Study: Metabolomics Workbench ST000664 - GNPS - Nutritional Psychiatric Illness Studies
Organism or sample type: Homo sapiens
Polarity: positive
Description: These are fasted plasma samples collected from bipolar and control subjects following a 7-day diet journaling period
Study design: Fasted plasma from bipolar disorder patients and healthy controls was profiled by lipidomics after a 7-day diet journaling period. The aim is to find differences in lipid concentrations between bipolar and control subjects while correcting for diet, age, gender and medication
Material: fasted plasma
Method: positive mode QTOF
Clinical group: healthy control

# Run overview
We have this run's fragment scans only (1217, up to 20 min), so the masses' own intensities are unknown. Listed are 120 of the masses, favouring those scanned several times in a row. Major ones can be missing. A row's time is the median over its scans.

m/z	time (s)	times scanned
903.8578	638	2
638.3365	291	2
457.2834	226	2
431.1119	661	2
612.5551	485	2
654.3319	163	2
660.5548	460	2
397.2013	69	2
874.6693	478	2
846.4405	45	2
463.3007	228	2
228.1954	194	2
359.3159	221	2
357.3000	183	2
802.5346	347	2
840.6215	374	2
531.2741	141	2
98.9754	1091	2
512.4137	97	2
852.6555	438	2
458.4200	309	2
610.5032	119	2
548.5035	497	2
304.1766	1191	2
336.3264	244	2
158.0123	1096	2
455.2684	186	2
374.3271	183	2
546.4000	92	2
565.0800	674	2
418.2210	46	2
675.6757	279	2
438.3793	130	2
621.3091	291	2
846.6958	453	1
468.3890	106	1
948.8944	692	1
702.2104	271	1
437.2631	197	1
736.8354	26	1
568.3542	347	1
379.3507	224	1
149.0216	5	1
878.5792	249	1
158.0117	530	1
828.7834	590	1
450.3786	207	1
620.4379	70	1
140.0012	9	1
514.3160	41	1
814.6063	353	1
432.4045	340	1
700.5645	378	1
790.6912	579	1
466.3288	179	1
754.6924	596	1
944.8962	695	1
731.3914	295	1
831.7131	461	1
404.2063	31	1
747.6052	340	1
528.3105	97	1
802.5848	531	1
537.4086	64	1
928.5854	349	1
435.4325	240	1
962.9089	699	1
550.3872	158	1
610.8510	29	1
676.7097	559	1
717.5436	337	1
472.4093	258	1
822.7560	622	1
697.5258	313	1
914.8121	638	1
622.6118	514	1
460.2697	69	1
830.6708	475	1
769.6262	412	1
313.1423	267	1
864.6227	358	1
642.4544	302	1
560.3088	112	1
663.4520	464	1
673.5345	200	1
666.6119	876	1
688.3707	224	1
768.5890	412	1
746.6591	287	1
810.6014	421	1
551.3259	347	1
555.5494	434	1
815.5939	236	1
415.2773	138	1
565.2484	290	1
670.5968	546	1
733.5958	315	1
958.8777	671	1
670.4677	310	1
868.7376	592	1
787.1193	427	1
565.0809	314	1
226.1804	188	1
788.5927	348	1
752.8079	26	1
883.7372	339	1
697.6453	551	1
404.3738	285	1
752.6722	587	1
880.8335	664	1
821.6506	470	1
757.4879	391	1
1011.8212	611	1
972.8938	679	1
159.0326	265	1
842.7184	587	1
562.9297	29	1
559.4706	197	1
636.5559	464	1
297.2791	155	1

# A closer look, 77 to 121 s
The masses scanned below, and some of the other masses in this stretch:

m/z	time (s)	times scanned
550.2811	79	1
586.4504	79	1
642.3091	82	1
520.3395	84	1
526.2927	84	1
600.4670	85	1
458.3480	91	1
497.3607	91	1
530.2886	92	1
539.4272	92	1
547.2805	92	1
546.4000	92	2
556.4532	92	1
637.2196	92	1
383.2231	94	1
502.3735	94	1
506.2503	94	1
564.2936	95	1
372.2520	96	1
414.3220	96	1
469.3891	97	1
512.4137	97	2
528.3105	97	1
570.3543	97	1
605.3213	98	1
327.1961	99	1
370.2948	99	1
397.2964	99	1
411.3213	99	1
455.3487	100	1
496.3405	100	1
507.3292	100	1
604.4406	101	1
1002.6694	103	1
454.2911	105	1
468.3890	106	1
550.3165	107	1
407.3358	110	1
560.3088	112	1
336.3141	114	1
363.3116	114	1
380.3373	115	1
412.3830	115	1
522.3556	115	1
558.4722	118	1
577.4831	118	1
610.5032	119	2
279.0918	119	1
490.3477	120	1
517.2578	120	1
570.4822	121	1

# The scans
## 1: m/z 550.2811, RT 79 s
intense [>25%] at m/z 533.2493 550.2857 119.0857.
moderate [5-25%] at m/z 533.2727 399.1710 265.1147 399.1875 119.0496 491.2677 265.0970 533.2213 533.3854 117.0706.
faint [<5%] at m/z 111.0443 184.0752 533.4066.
By mass alone: 119.0857 C9H11+, 117.0706 C9H9+.

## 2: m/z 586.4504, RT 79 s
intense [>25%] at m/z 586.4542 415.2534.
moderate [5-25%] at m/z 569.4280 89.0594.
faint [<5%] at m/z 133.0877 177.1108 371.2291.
[M+NH4]+ of C29H60O10; a weak lead is CCCCCCCCCCCOCCOCCOCCOCCOCCOCCOCCOCCOCCO or something close to it. (p = 0.51). Class: Organooxygen compounds.
Chance of each structure for C29H60O10 [M+NH4]+:
- CCCCCCCCCCCOCCOCCOCCOCCOCCOCCOCCOCCOCCO 0.24
- CCCCCCCCCC(C)OCCOCCOCCOCCOCCOCCOCCOCCOCCO (in silico) 0.05
- other 0.71
Peak assignments:
- 586.4542: C29H64NO10+ precursor
- 569.4280: C29H61O10+ (NH3 lost)
- 415.2534: C18H39O10+ (C11H25N lost)
- 371.2291: C16H35O9+
- 177.1108: C8H17O4+
- 89.0594: C4H9O2+

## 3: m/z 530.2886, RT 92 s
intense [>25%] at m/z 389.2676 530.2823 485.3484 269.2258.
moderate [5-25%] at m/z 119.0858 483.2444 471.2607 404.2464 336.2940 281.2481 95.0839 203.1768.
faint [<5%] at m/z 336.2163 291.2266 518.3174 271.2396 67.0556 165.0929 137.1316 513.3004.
Mass differences fit C2H8NO4P to 389.2676. By mass alone: 119.0858 C9H11+.

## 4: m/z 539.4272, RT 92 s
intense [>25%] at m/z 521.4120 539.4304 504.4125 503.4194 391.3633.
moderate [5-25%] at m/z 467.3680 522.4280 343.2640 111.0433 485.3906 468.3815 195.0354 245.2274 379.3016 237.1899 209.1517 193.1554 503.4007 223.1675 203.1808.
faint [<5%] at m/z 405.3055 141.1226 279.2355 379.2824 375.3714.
Best ion formula, uncertain: C32H59O6+. A better scan would help confirm this.

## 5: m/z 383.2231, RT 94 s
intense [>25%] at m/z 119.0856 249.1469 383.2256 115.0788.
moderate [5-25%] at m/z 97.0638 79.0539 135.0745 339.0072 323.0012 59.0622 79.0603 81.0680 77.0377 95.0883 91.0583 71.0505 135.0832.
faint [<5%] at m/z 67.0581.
By mass alone: 119.0856 C9H11+, 79.0539 C6H7+.

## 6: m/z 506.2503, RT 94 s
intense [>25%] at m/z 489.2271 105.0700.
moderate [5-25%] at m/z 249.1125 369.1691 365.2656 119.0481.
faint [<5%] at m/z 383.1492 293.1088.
Best ion formula, uncertain: C30H36NO6+. (p = 0.57).
Peak assignments:
- 489.2271: C30H33O6+ (NH3 lost)
- 369.1691: C22H25O5+ (C8H11NO lost)
- 249.1125: C14H17O4+
- 119.0481: C8H7O+
- 105.0700: C8H9+

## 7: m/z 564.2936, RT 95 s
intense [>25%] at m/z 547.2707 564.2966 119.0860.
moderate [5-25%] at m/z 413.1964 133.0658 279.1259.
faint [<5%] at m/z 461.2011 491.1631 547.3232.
Best ion formula, uncertain: C33H42NO7+. (p = 0.57).
Peak assignments:
- 564.2966: C33H42NO7+ precursor
- 547.2707: C33H39O7+ (NH3 lost)
- 413.1964: C24H29O6+ (C9H13NO lost)
- 133.0658: C9H9O+
- 119.0860: C9H11+

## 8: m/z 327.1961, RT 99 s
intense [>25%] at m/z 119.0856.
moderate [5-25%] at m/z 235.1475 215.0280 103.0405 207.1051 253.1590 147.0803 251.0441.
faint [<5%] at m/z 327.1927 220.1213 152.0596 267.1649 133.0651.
Best ion formula, uncertain: C21H27O3+. (p = 0.68).
Peak assignments:
- 327.1927: C21H27O3+ precursor
- 253.1590: C18H21O+ (C3H6O2 lost)
- 235.1475: C18H19+ (C3H8O3 lost)
- 147.0803: C10H11O+ (C11H16O2 lost)
- 119.0856: C9H11+

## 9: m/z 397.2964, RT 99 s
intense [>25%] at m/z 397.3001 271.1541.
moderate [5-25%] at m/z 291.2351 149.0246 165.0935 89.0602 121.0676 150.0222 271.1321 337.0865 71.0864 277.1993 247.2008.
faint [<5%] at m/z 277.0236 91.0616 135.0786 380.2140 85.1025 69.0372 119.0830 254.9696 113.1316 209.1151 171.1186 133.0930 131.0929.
By mass alone: 89.0602 C4H9O2+, 85.1025 C6H13+, 71.0864 C5H11+.

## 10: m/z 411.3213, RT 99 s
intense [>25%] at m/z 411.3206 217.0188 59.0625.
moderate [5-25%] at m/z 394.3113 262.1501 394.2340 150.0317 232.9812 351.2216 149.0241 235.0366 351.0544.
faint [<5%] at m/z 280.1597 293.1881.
Ion formula C23H43N2O4+; adduct and structure open. Another ion of the same compound would help confirm this. Much of the strong signal is not assigned to this ion.

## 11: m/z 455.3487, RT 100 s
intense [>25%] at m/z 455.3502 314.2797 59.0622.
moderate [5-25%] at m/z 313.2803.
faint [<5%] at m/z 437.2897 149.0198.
Best ion formula, uncertain: C25H47N2O5+. Another ion of the same compound would help confirm this.

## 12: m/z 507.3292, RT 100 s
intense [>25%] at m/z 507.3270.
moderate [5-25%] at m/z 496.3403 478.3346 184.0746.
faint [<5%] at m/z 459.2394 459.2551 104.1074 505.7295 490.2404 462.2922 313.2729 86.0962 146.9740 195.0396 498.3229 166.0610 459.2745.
Best ion formula, uncertain: C27H48NaO7+. Another ion of the same compound would help confirm this.

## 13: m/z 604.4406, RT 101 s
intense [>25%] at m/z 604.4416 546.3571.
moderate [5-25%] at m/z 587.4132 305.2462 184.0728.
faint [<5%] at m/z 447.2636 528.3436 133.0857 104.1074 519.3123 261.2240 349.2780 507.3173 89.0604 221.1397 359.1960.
Best ion formula, uncertain: C32H62NO9+.

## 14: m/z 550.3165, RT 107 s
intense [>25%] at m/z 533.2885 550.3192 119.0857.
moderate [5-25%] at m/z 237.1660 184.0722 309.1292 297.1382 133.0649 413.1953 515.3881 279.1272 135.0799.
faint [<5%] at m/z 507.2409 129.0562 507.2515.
Mass differences fit NH3 to 533.2885. By mass alone: 119.0857 C9H11+. Formula candidates: C28H49NNaO6S+, score 0.13.

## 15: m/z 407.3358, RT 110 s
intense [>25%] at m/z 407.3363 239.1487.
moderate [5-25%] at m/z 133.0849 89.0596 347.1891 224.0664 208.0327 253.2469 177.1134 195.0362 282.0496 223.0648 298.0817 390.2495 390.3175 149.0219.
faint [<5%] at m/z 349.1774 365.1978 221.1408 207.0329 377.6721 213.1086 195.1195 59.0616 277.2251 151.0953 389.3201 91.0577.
[M+H]+ of C22H46O6; a weak lead is Laureth-5, CCCCCCCCCCCCOCCOCCOCCOCCOCCO or something close to it. A better scan would help confirm this. (p = 0.61).
Chance of each structure for C22H46O6 [M+H]+:
- Laureth-5, CCCCCCCCCCCCOCCOCCOCCOCCOCCO 0.38
- CCCCCCCCC(C)CCOCCOCCOCCOCCOCCO 0.03
- other 0.59
Peak assignments:
- 407.3363: C22H47O6+ precursor
- 239.1487: C10H23O6+ (C12H24 lost)
- 151.0953: C6H15O4+

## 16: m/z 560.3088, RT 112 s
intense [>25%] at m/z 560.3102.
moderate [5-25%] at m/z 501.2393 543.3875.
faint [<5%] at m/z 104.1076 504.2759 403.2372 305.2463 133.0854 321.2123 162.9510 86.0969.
Probably LPC 18:1, C26H52NO7P, as [M+K]+. (p = 0.74).
Peak assignments:
- 560.3102: C26H52KNO7P+ precursor
- 501.2393: C23H43KO7P+ (C3H9N lost)
- 305.2463: C20H33O2+
- 104.1076: C5H14NO+

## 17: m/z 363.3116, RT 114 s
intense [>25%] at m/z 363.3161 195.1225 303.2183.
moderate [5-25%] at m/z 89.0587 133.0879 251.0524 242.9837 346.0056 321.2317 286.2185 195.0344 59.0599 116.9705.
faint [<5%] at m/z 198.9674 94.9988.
By mass alone: 89.0587 C4H9O2+, 59.0599 C2H7N2+. Often a marker: 89.0587 (polyethylene glycol unit); isomers are possible.

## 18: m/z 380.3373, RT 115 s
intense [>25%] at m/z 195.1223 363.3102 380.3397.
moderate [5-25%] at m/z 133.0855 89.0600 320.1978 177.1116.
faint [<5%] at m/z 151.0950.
Likely 3,6,9,12-Tetraoxatetracosan-1-ol, CCCCCCCCCCCCOCCOCCOCCOCCO or a close isomer (C20H42O5, [M+NH4]+). (p = 0.79). Class: Organooxygen compounds.
Peak assignments:
- 380.3397: C20H46NO5+ precursor
- 363.3102: C20H43O5+ (NH3 lost)
- 195.1223: C8H19O5+ (C12H27N lost)

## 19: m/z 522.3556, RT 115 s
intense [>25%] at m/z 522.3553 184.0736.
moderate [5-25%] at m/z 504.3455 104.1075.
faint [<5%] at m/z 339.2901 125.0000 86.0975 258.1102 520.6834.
Comes out with scan 16, and together they fit one molecule, C26H52NO7P, as [M+K]+ there and [M+H]+ here. [M+H]+ of LPC 18:1, C26H52NO7P (rule-based lipid annotation).
Peak assignments:
- 522.3553: C26H53NO7P+ precursor
- 504.3455: C26H51NO6P+ (H2O lost)
- 339.2901: C21H39O3+ (C5H14NO4P lost)
- 184.0736: C5H15NO4P+
- 125.0000: C2H6O4P+
- 104.1075: C5H14NO+
- 86.0975: C5H12N+

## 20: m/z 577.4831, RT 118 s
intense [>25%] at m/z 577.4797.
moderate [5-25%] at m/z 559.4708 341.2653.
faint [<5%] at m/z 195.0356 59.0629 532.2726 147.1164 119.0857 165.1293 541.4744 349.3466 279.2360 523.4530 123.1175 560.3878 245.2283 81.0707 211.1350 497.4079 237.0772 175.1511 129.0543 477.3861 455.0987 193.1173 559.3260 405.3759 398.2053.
Best ion formula, uncertain: C36H65O5+.

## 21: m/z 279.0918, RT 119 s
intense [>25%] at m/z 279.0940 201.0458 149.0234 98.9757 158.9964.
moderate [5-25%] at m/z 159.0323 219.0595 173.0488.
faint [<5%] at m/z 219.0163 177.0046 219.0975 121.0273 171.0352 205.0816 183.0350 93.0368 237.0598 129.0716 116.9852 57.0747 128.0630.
Triphenylphosphine oxide, O=P(c1ccccc1)(c1ccccc1)c1ccccc1 or a close isomer (C18H15OP, [M+H]+).

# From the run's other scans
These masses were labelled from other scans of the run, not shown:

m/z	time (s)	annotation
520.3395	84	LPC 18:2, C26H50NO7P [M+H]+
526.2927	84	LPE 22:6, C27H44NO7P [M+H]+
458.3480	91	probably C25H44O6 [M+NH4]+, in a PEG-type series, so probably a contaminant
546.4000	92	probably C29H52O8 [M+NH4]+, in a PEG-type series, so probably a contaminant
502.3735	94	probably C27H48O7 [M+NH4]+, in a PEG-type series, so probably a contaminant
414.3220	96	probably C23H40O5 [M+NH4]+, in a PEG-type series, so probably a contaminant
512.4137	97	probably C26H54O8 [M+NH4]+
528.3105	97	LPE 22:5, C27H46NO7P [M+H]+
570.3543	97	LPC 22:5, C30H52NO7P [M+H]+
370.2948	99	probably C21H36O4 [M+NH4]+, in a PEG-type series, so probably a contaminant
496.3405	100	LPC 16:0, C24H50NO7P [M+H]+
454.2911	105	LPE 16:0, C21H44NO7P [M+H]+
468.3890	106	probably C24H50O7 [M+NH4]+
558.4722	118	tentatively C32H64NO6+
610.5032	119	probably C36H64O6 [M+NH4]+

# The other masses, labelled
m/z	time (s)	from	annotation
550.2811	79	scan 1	not assigned
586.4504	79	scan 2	tentatively CCCCCCCCCCCOCCOCCOCCOCCOCCOCCOCCOCCOCCO or an isomer, C29H60O10 [M+NH4]+, usually a lab contaminant
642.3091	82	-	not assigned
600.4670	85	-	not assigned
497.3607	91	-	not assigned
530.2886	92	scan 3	not assigned
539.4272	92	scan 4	tentatively C32H59O6+
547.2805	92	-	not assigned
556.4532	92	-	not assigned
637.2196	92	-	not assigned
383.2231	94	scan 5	not assigned
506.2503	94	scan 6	tentatively C30H36NO6+
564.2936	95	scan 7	tentatively C33H42NO7+
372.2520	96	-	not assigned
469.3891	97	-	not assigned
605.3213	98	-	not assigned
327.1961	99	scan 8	tentatively C21H27O3+
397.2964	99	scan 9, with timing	probably [M+H]+ of the molecule that gives 414.3220 (C23H40O5), in a PEG-type series, so probably a contaminant
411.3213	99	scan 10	probably C23H43N2O4+ (the spectrum may be mixed)
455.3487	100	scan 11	tentatively C25H47N2O5+
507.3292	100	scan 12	tentatively C27H48NaO7+
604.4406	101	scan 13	tentatively C32H62NO9+
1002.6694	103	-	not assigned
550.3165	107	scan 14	not assigned
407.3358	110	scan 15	tentatively Laureth-5 or an isomer, C22H46O6 [M+H]+, usually a lab contaminant
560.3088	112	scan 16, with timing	probably [M+K]+ of the molecule that gives 522.3556 (LPC 18:1)
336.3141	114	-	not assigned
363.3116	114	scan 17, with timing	probably [M+H]+ of the molecule that gives 380.3373 (likely 3,6,9,12-Tetraoxatetracosan-1-ol or an isomer), usually a lab contaminant
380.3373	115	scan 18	likely 3,6,9,12-Tetraoxatetracosan-1-ol or an isomer, C20H42O5 [M+NH4]+, usually a lab contaminant
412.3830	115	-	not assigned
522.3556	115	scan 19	LPC 18:1, C26H52NO7P [M+H]+
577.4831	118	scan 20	tentatively C36H65O5+
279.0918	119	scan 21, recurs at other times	likely Triphenylphosphine oxide or an isomer, C18H15OP [M+H]+, usually a lab contaminant (perhaps background, or a peak's tail)
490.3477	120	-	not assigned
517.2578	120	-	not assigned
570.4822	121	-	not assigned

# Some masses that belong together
- At 96 s, 2 masses probably come from one molecule, C23H40O5, in a PEG-type series, so probably a contaminant: 414.3220 [M+NH4]+ and 397.2964 [M+H]+.
- At 115 s, 2 masses probably come from one molecule, likely 3,6,9,12-Tetraoxatetracosan-1-ol or an isomer (C20H42O5), usually a lab contaminant: 380.3373 [M+NH4]+ and 363.3116 [M+H]+.
- At 115 s, 2 masses probably come from one molecule, LPC 18:1 (C26H52NO7P): 522.3556 [M+H]+ and 560.3088 [M+K]+.